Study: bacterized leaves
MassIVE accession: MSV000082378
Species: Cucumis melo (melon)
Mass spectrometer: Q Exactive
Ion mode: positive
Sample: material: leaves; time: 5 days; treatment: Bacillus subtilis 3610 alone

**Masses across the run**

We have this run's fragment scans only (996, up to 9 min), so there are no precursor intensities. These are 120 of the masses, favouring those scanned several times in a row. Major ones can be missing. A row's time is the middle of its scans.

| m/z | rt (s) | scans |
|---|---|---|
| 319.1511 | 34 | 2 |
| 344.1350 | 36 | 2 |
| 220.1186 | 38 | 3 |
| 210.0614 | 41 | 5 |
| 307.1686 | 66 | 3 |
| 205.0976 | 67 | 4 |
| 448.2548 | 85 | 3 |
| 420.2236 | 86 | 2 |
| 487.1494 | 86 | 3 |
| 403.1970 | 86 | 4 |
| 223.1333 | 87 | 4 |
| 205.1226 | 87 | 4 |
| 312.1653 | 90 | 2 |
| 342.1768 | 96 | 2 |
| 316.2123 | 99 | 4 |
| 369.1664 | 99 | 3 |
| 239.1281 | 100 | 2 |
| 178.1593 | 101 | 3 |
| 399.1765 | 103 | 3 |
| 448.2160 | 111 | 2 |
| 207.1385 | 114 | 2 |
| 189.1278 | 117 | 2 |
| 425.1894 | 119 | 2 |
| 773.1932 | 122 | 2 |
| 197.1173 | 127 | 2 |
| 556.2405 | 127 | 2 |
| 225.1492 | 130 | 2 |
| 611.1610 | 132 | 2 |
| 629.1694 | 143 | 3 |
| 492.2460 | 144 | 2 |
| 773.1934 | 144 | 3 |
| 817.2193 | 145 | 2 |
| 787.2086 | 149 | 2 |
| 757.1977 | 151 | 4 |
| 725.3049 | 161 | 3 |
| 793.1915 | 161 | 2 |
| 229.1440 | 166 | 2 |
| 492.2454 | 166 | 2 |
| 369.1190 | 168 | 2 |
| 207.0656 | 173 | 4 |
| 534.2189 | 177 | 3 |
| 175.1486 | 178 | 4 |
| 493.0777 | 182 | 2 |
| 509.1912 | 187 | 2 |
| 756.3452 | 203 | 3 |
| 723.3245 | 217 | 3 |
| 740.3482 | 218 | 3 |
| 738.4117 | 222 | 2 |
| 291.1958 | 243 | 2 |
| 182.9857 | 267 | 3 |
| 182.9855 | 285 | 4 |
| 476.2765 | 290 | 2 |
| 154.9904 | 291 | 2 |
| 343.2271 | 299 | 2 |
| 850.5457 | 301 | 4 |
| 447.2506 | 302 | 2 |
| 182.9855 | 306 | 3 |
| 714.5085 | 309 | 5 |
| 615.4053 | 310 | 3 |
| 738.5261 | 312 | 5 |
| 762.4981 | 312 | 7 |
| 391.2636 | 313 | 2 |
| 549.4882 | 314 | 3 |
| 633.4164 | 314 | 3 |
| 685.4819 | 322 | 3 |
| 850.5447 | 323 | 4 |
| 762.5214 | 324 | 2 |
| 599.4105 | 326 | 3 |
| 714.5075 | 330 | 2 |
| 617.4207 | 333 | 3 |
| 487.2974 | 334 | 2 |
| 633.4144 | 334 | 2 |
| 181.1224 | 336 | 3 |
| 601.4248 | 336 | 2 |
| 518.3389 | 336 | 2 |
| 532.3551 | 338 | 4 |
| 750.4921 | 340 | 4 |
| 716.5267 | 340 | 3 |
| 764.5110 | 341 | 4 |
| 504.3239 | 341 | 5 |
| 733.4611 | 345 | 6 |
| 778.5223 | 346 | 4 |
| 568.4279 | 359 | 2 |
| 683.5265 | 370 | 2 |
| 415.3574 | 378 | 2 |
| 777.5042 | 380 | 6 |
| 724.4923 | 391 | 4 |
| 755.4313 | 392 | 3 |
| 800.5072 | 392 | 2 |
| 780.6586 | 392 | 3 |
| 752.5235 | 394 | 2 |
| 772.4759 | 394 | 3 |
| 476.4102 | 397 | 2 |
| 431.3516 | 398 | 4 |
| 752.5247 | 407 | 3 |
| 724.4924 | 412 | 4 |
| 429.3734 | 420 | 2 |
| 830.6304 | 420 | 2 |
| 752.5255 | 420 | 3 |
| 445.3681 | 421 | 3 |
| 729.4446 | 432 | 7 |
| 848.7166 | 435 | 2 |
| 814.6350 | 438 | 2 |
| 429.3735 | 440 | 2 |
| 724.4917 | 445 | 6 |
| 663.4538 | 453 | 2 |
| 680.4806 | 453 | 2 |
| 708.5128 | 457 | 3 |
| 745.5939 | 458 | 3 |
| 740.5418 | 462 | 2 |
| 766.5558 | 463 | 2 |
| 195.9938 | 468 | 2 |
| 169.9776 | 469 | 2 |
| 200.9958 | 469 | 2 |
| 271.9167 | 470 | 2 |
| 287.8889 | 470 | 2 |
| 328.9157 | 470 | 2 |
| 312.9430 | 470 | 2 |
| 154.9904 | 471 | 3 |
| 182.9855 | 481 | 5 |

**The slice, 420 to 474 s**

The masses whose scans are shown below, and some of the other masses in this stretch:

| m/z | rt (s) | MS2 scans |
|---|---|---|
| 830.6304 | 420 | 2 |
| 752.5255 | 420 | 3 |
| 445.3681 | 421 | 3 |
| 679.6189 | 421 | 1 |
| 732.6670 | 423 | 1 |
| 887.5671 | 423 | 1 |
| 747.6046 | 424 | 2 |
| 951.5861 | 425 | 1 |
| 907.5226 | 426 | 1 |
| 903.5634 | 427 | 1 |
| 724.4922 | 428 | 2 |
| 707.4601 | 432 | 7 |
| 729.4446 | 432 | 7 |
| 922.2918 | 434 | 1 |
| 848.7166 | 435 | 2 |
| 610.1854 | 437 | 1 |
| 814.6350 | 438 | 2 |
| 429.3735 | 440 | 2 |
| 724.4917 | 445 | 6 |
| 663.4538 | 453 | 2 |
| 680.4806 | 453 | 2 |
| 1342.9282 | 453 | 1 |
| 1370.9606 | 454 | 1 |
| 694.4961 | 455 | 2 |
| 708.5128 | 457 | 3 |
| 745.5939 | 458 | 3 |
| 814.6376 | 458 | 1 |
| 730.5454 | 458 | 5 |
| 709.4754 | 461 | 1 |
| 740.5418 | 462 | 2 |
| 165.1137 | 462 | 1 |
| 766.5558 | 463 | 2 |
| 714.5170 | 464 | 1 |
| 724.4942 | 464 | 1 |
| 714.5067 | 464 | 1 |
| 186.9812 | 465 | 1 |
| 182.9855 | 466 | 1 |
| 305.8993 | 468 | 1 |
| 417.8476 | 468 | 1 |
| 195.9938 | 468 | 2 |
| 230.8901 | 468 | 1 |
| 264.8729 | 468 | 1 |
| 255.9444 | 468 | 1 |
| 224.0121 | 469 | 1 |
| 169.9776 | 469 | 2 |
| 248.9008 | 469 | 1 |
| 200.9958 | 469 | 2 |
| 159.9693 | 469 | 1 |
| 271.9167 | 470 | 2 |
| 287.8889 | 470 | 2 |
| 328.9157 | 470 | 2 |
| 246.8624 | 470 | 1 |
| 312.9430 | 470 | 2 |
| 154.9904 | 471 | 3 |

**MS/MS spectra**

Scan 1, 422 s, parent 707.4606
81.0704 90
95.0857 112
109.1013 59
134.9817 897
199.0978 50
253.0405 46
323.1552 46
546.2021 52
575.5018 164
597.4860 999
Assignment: Ion C38H69NaO8P+, likely [M+Na]+ of C38H69O8P; structure open. Likely class: Glycerophospholipids. A better scan would help confirm this.
Assigned peaks:
  597.4860 = C37H66NaO4+ loss of CH3O4P
  134.9817 = CH5NaO4P+
  109.1013 = C8H13+
  95.0857 = C7H11+
  81.0704 = C6H9+
Structure candidates for C38H69O8P [M+Na]+, most likely first:
  CCC=CCC=CCC=CCCCCCCCC(=O)OC(COC(=O)CCCCCCCCCCCCCCC)COP(=O)(O)OC: 26%
  CCC=CCC=CCC=CCCCCCCCC(=O)OCC(COP(=O)(O)OC)OC(=O)CCCCCCCCCCCCCCC (in silico): 3%
  CCCCC=CCC=CCCCCCCCC(=O)OC(COC(=O)CCCCCCCC=CCCCCCCC)COP(=O)(O)OC: 3%
  none of these: 68%

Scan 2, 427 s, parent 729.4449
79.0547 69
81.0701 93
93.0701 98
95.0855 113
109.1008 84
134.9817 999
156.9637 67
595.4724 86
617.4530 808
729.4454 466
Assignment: Small ions: 109.1008 C8H13+, 95.0855 C7H11+, 93.0701 C7H9+, 81.0701 C6H9+, 79.0547 C6H7+. Formula: undetermined. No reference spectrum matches.

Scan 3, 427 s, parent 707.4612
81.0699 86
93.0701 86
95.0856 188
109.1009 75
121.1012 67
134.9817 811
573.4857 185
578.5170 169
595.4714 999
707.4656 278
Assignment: Ion C38H69NaO8P+, likely [M+Na]+ of C38H69O8P; structure open. Likely class: Glycerophospholipids.
Assigned peaks:
  707.4656 = C38H69NaO8P+ precursor
  573.4857 = C35H66NaO4+ loss of C3H3O4P
  134.9817 = CH5NaO4P+
  121.1012 = C9H13+
  109.1009 = C8H13+
  95.0856 = C7H11+
  93.0701 = C7H9+
  81.0699 = C6H9+

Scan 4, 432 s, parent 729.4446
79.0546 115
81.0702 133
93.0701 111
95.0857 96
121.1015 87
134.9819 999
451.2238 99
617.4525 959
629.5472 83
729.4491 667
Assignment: Tentatively CCC=CCC=CCC=CCCCCCCCC(=O)OCC(COP(=O)(O)OC)OC(=O)CCCCCCCC=CCC=CCC=CCC or a related isomer (C40H67O8P, [M+Na]+). Another ion of the same compound would help confirm this.
Assigned peaks:
  729.4491 = C40H67NaO8P+ precursor
  134.9819 = CH5NaO4P+
  121.1015 = C9H13+
  95.0857 = C7H11+
  93.0701 = C7H9+
  81.0702 = C6H9+
  79.0546 = C6H7+

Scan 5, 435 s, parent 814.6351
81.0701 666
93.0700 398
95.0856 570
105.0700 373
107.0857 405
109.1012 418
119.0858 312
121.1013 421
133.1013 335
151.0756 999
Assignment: Small ions: 133.1013 C10H13+, 121.1013 C9H13+, 119.0858 C9H11+, 109.1012 C8H13+, 107.0857 C8H11+, 105.0700 C8H9+, 95.0856 C7H11+, 93.0700 C7H9+, 81.0701 C6H9+. Formula: undetermined. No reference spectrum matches.

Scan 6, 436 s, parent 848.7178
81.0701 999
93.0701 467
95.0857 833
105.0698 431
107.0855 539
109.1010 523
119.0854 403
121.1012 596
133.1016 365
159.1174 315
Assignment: Small ions: 159.1174 C12H15+, 133.1016 C10H13+, 121.1012 C9H13+, 119.0854 C9H11+, 109.1010 C8H13+, 107.0855 C8H11+, 105.0698 C8H9+, 95.0857 C7H11+, 93.0701 C7H9+, 81.0701 C6H9+. Formula: undetermined. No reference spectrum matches.

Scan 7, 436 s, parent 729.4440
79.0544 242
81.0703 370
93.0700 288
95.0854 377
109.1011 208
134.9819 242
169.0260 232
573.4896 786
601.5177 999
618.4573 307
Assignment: Ion formula probably C40H67NaO8P+. Another ion of the same compound would help confirm this.
Assigned peaks:
  573.4896 = C37H65O4+ loss of C3H2NaO4P
  134.9819 = CH5NaO4P+
  109.1011 = C8H13+
  95.0854 = C7H11+
  93.0700 = C7H9+
  81.0703 = C6H9+
  79.0544 = C6H7+

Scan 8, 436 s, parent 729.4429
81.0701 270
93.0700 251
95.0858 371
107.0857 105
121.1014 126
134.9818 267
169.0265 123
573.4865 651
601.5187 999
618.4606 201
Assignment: Small ions: 121.1014 C9H13+, 107.0857 C8H11+, 95.0858 C7H11+, 93.0700 C7H9+, 81.0701 C6H9+. Formula: undetermined. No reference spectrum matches.

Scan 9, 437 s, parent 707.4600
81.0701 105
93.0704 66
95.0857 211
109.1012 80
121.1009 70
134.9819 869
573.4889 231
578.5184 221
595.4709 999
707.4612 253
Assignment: Ion C38H69NaO8P+, likely [M+Na]+ of C38H69O8P; structure open.
Assigned peaks:
  707.4612 = C38H69NaO8P+ precursor
  573.4889 = C37H65O4+ loss of CH4NaO4P
  134.9819 = CH5NaO4P+
  121.1009 = C9H13+
  109.1012 = C8H13+
  95.0857 = C7H11+
  93.0704 = C7H9+
  81.0701 = C6H9+

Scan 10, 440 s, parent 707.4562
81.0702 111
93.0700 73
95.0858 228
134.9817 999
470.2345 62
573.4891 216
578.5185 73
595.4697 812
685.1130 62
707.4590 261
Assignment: Small ions: 95.0858 C7H11+, 93.0700 C7H9+, 81.0702 C6H9+. Formula: undetermined. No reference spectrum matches.

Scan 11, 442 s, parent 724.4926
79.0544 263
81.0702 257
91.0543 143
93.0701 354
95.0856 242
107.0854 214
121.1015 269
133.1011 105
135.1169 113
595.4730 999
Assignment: Ion formula probably C38H72NNaO8P+. Another ion of the same compound would help confirm this.
Assigned peaks:
  135.1169 = C10H15+
  133.1011 = C10H13+
  121.1015 = C9H13+
  107.0854 = C8H11+
  95.0856 = C7H11+
  93.0701 = C7H9+
  91.0543 = C7H7+
  81.0702 = C6H9+
  79.0544 = C6H7+

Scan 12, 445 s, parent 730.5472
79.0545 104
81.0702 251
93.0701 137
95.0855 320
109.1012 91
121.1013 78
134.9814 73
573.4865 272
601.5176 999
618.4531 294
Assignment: Small ions: 121.1013 C9H13+, 109.1012 C8H13+, 95.0855 C7H11+, 93.0701 C7H9+, 81.0702 C6H9+, 79.0545 C6H7+. Formula: undetermined. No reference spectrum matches.

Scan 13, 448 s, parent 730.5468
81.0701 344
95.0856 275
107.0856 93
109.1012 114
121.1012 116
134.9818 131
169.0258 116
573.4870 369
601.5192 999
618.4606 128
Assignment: Small ions: 121.1012 C9H13+, 109.1012 C8H13+, 107.0856 C8H11+, 95.0856 C7H11+, 81.0701 C6H9+. Formula: undetermined. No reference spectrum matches.

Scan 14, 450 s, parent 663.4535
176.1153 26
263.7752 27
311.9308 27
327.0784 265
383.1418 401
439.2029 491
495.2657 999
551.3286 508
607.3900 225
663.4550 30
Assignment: Likely Tris(2,4-di-tert-butylphenyl)phosphate, CC(C)(C)c1ccc(OP(=O)(Oc2ccc(C(C)(C)C)cc2C(C)(C)C)Oc2ccc(C(C)(C)C)cc2C(C)(C)C)c(C(C)(C)C)c1 (C42H63O4P, [M+H]+). Likely class: Organic phosphoric acids and derivatives.
Assigned peaks:
  663.4550 = C42H64O4P+ precursor
  607.3900 = C38H56O4P+ loss of C4H8
  551.3286 = C34H48O4P+ loss of C8H16
  495.2657 = C30H40O4P+ loss of C12H24
  439.2029 = C26H32O4P+
  383.1418 = C22H24O4P+
  327.0784 = C18H16O4P+
Structure candidates for C42H63O4P [M+H]+, most likely first:
  Tris(2,4-di-tert-butylphenyl)phosphate, CC(C)(C)c1ccc(OP(=O)(Oc2ccc(C(C)(C)C)cc2C(C)(C)C)Oc2ccc(C(C)(C)C)cc2C(C)(C)C)c(C(C)(C)C)c1: 77%
  tris(3,5-ditert-butylphenyl) phosphate, CC(C)(C)c1cc(OP(=O)(Oc2cc(C(C)(C)C)cc(C(C)(C)C)c2)Oc2cc(C(C)(C)C)cc(C(C)(C)C)c2)cc(C(C)(C)C)c1: 4%
  none of these: 19%

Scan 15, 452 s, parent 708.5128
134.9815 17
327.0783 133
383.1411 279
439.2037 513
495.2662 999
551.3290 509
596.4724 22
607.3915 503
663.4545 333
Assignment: Losses from the precursor: C2H7N to 663.4545. Formula candidates: C44H71NO4P+ 0.13. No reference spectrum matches.

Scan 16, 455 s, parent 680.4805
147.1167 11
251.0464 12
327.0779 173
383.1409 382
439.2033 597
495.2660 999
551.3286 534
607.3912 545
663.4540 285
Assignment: Appears at about the same time as scan 14, and together they fit one molecule, C42H63O4P, as [M+H]+ there and [M+NH4]+ here. Likely Tris(2,4-di-tert-butylphenyl)phosphate, CC(C)(C)c1ccc(OP(=O)(Oc2ccc(C(C)(C)C)cc2C(C)(C)C)Oc2ccc(C(C)(C)C)cc2C(C)(C)C)c(C(C)(C)C)c1 (C42H63O4P, [M+NH4]+). Likely class: Organic phosphoric acids and derivatives.
Assigned peaks:
  663.4540 = C42H64O4P+ loss of NH3
  607.3912 = C38H56O4P+ loss of C4H11N
  551.3286 = C34H48O4P+ loss of C8H19N
  495.2660 = C30H40O4P+ loss of C12H27N
  439.2033 = C26H32O4P+
  383.1409 = C22H24O4P+
  327.0779 = C18H16O4P+
Structure candidates for C42H63O4P [M+NH4]+, most likely first:
  Tris(2,4-di-tert-butylphenyl)phosphate, CC(C)(C)c1ccc(OP(=O)(Oc2ccc(C(C)(C)C)cc2C(C)(C)C)Oc2ccc(C(C)(C)C)cc2C(C)(C)C)c(C(C)(C)C)c1: 84%
  none of these: 16%

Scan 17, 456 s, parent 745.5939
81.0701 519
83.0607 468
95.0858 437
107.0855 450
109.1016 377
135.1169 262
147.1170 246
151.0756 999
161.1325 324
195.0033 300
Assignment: Formula candidates: C41H81N2O9+ 0.65. If C41H81N2O9+: peaks explained: 161.1325 C12H17+, 151.0756 C9H11O2+, 147.1170 C11H15+, 135.1169 C10H15+, 109.1016 C8H13+, 107.0855 C8H11+, 95.0858 C7H11+, 83.0607 C4H7N2+, 81.0701 C6H9+. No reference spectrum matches.

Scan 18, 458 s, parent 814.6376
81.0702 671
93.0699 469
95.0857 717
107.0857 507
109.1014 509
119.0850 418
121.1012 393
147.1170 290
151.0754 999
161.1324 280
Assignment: Small ions: 161.1324 C12H17+, 147.1170 C11H15+, 121.1012 C9H13+, 119.0850 C9H11+, 109.1014 C8H13+, 107.0857 C8H11+, 95.0857 C7H11+, 93.0699 C7H9+, 81.0702 C6H9+. Formula: undetermined. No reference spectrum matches.

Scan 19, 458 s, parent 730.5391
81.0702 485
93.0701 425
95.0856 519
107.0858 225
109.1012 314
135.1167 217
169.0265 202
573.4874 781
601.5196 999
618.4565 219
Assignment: Ion formula probably C40H77NO8P+.
Assigned peaks:
  601.5196 = C39H69O4+
  573.4874 = C37H65O4+
  169.0265 = C4H10O5P+
  135.1167 = C10H15+
  109.1012 = C8H13+
  107.0858 = C8H11+
  95.0856 = C7H11+
  93.0701 = C7H9+
  81.0702 = C6H9+

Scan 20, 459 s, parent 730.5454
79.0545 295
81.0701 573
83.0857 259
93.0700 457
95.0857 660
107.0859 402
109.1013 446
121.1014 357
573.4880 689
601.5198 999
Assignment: Small ions: 121.1014 C9H13+, 109.1013 C8H13+, 107.0859 C8H11+, 95.0857 C7H11+, 93.0700 C7H9+, 83.0857 C6H11+, 81.0701 C6H9+, 79.0545 C6H7+. Formula candidates: C40H76NO10+ 0.26. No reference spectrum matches.

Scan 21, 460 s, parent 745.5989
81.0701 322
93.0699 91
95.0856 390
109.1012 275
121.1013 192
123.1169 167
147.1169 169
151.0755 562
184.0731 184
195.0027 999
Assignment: Small ions: 147.1169 C11H15+, 123.1169 C9H15+, 121.1013 C9H13+, 109.1012 C8H13+, 95.0856 C7H11+, 93.0699 C7H9+, 81.0701 C6H9+. Formula: undetermined. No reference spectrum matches.

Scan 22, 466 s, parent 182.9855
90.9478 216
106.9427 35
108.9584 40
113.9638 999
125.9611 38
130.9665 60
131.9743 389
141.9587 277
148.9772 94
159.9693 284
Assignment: Reads as inorganic or metal-containing ion.

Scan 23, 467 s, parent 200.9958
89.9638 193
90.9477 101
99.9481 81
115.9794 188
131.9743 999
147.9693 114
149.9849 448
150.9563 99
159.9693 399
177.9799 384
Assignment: Reads as inorganic or metal-containing ion.

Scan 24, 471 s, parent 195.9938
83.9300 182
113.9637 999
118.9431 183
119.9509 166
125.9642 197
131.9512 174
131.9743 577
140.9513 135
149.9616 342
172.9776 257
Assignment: Reads as inorganic or metal-containing ion.

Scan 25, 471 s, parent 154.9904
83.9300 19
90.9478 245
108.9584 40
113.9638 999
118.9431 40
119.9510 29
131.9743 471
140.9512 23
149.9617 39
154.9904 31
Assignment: Reads as inorganic or metal-containing ion.

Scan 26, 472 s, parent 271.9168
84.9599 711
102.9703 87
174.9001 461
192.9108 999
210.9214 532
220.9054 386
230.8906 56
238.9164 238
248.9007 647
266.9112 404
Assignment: Reads as inorganic or metal-containing ion.

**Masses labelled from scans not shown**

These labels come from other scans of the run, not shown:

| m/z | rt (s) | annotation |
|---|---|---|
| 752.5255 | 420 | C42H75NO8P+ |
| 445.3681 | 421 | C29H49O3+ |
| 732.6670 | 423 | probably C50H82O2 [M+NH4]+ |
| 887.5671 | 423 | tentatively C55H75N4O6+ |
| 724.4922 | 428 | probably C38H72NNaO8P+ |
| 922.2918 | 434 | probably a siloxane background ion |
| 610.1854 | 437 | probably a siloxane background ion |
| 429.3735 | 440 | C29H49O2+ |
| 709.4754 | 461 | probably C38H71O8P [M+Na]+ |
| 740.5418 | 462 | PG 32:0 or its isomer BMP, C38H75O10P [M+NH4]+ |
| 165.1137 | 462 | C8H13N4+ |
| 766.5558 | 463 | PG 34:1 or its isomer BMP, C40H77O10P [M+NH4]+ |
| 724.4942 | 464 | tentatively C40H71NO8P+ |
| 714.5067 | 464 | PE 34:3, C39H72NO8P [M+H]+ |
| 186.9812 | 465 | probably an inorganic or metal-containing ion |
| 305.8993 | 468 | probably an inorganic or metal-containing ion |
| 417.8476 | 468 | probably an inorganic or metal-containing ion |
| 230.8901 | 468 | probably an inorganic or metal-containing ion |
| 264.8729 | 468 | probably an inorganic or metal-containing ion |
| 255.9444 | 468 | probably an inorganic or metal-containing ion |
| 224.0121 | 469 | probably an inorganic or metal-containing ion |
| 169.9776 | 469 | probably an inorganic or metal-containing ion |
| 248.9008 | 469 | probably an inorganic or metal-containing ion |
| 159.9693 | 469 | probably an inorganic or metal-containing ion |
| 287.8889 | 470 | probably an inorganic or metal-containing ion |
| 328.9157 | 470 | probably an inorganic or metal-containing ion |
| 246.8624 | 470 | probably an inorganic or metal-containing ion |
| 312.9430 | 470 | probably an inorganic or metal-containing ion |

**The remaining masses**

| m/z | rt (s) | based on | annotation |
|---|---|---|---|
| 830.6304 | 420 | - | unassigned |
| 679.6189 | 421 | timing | probably [M+H-2H2O]+ of the molecule that gives 732.6670 (C50H82O2) |
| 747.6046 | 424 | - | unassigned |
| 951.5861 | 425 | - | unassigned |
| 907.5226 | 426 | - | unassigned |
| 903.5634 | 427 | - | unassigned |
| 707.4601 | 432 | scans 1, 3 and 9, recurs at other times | probably C38H69O8P [M+Na]+ (perhaps background, or a peak's tail) |
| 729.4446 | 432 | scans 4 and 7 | tentatively CCC=CCC=CCC=CCCCCCCCC(=O)OCC(COP(=O)(O)OC)OC(=O)CCCCCCCC=CCC=CCC=CCC or an isomer, C40H67O8P [M+Na]+ |
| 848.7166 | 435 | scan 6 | unassigned |
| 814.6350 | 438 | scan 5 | unassigned |
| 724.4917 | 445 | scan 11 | tentatively C38H72NNaO8P+ |
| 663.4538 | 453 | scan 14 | likely Tris(2,4-di-tert-butylphenyl)phosphate, C42H63O4P [M+H]+, usually a lab contaminant |
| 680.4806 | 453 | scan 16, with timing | probably [M+NH4]+ of the molecule that gives 663.4538 (likely Tris(2,4-di-tert-butylphenyl)phosphate), usually a lab contaminant |
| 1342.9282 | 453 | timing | probably [2M+NH4]+ of the molecule that gives 663.4538 (likely Tris(2,4-di-tert-butylphenyl)phosphate), usually a lab contaminant |
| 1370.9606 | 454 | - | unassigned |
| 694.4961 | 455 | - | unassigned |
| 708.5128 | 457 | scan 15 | unassigned |
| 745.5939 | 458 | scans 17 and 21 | unassigned |
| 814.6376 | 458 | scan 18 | unassigned |
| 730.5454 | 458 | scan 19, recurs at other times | tentatively C40H77NO8P+ (perhaps background, or a peak's tail) |
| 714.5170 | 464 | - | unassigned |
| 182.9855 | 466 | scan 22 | probably an inorganic or metal-containing ion |
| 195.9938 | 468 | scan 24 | probably an inorganic or metal-containing ion |
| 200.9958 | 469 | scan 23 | probably an inorganic or metal-containing ion |
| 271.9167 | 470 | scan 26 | probably an inorganic or metal-containing ion |
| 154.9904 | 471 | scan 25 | probably an inorganic or metal-containing ion |

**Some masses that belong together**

- At 423 s, 2 masses probably come from one molecule, C50H82O2: 732.6670 [M+NH4]+ and 679.6189 [M+H-2H2O]+.
- At 453 s, 3 masses probably come from one molecule, likely Tris(2,4-di-tert-butylphenyl)phosphate (C42H63O4P), usually a lab contaminant: 663.4538 [M+H]+, 680.4806 [M+NH4]+ and 1342.9282 [2M+NH4]+.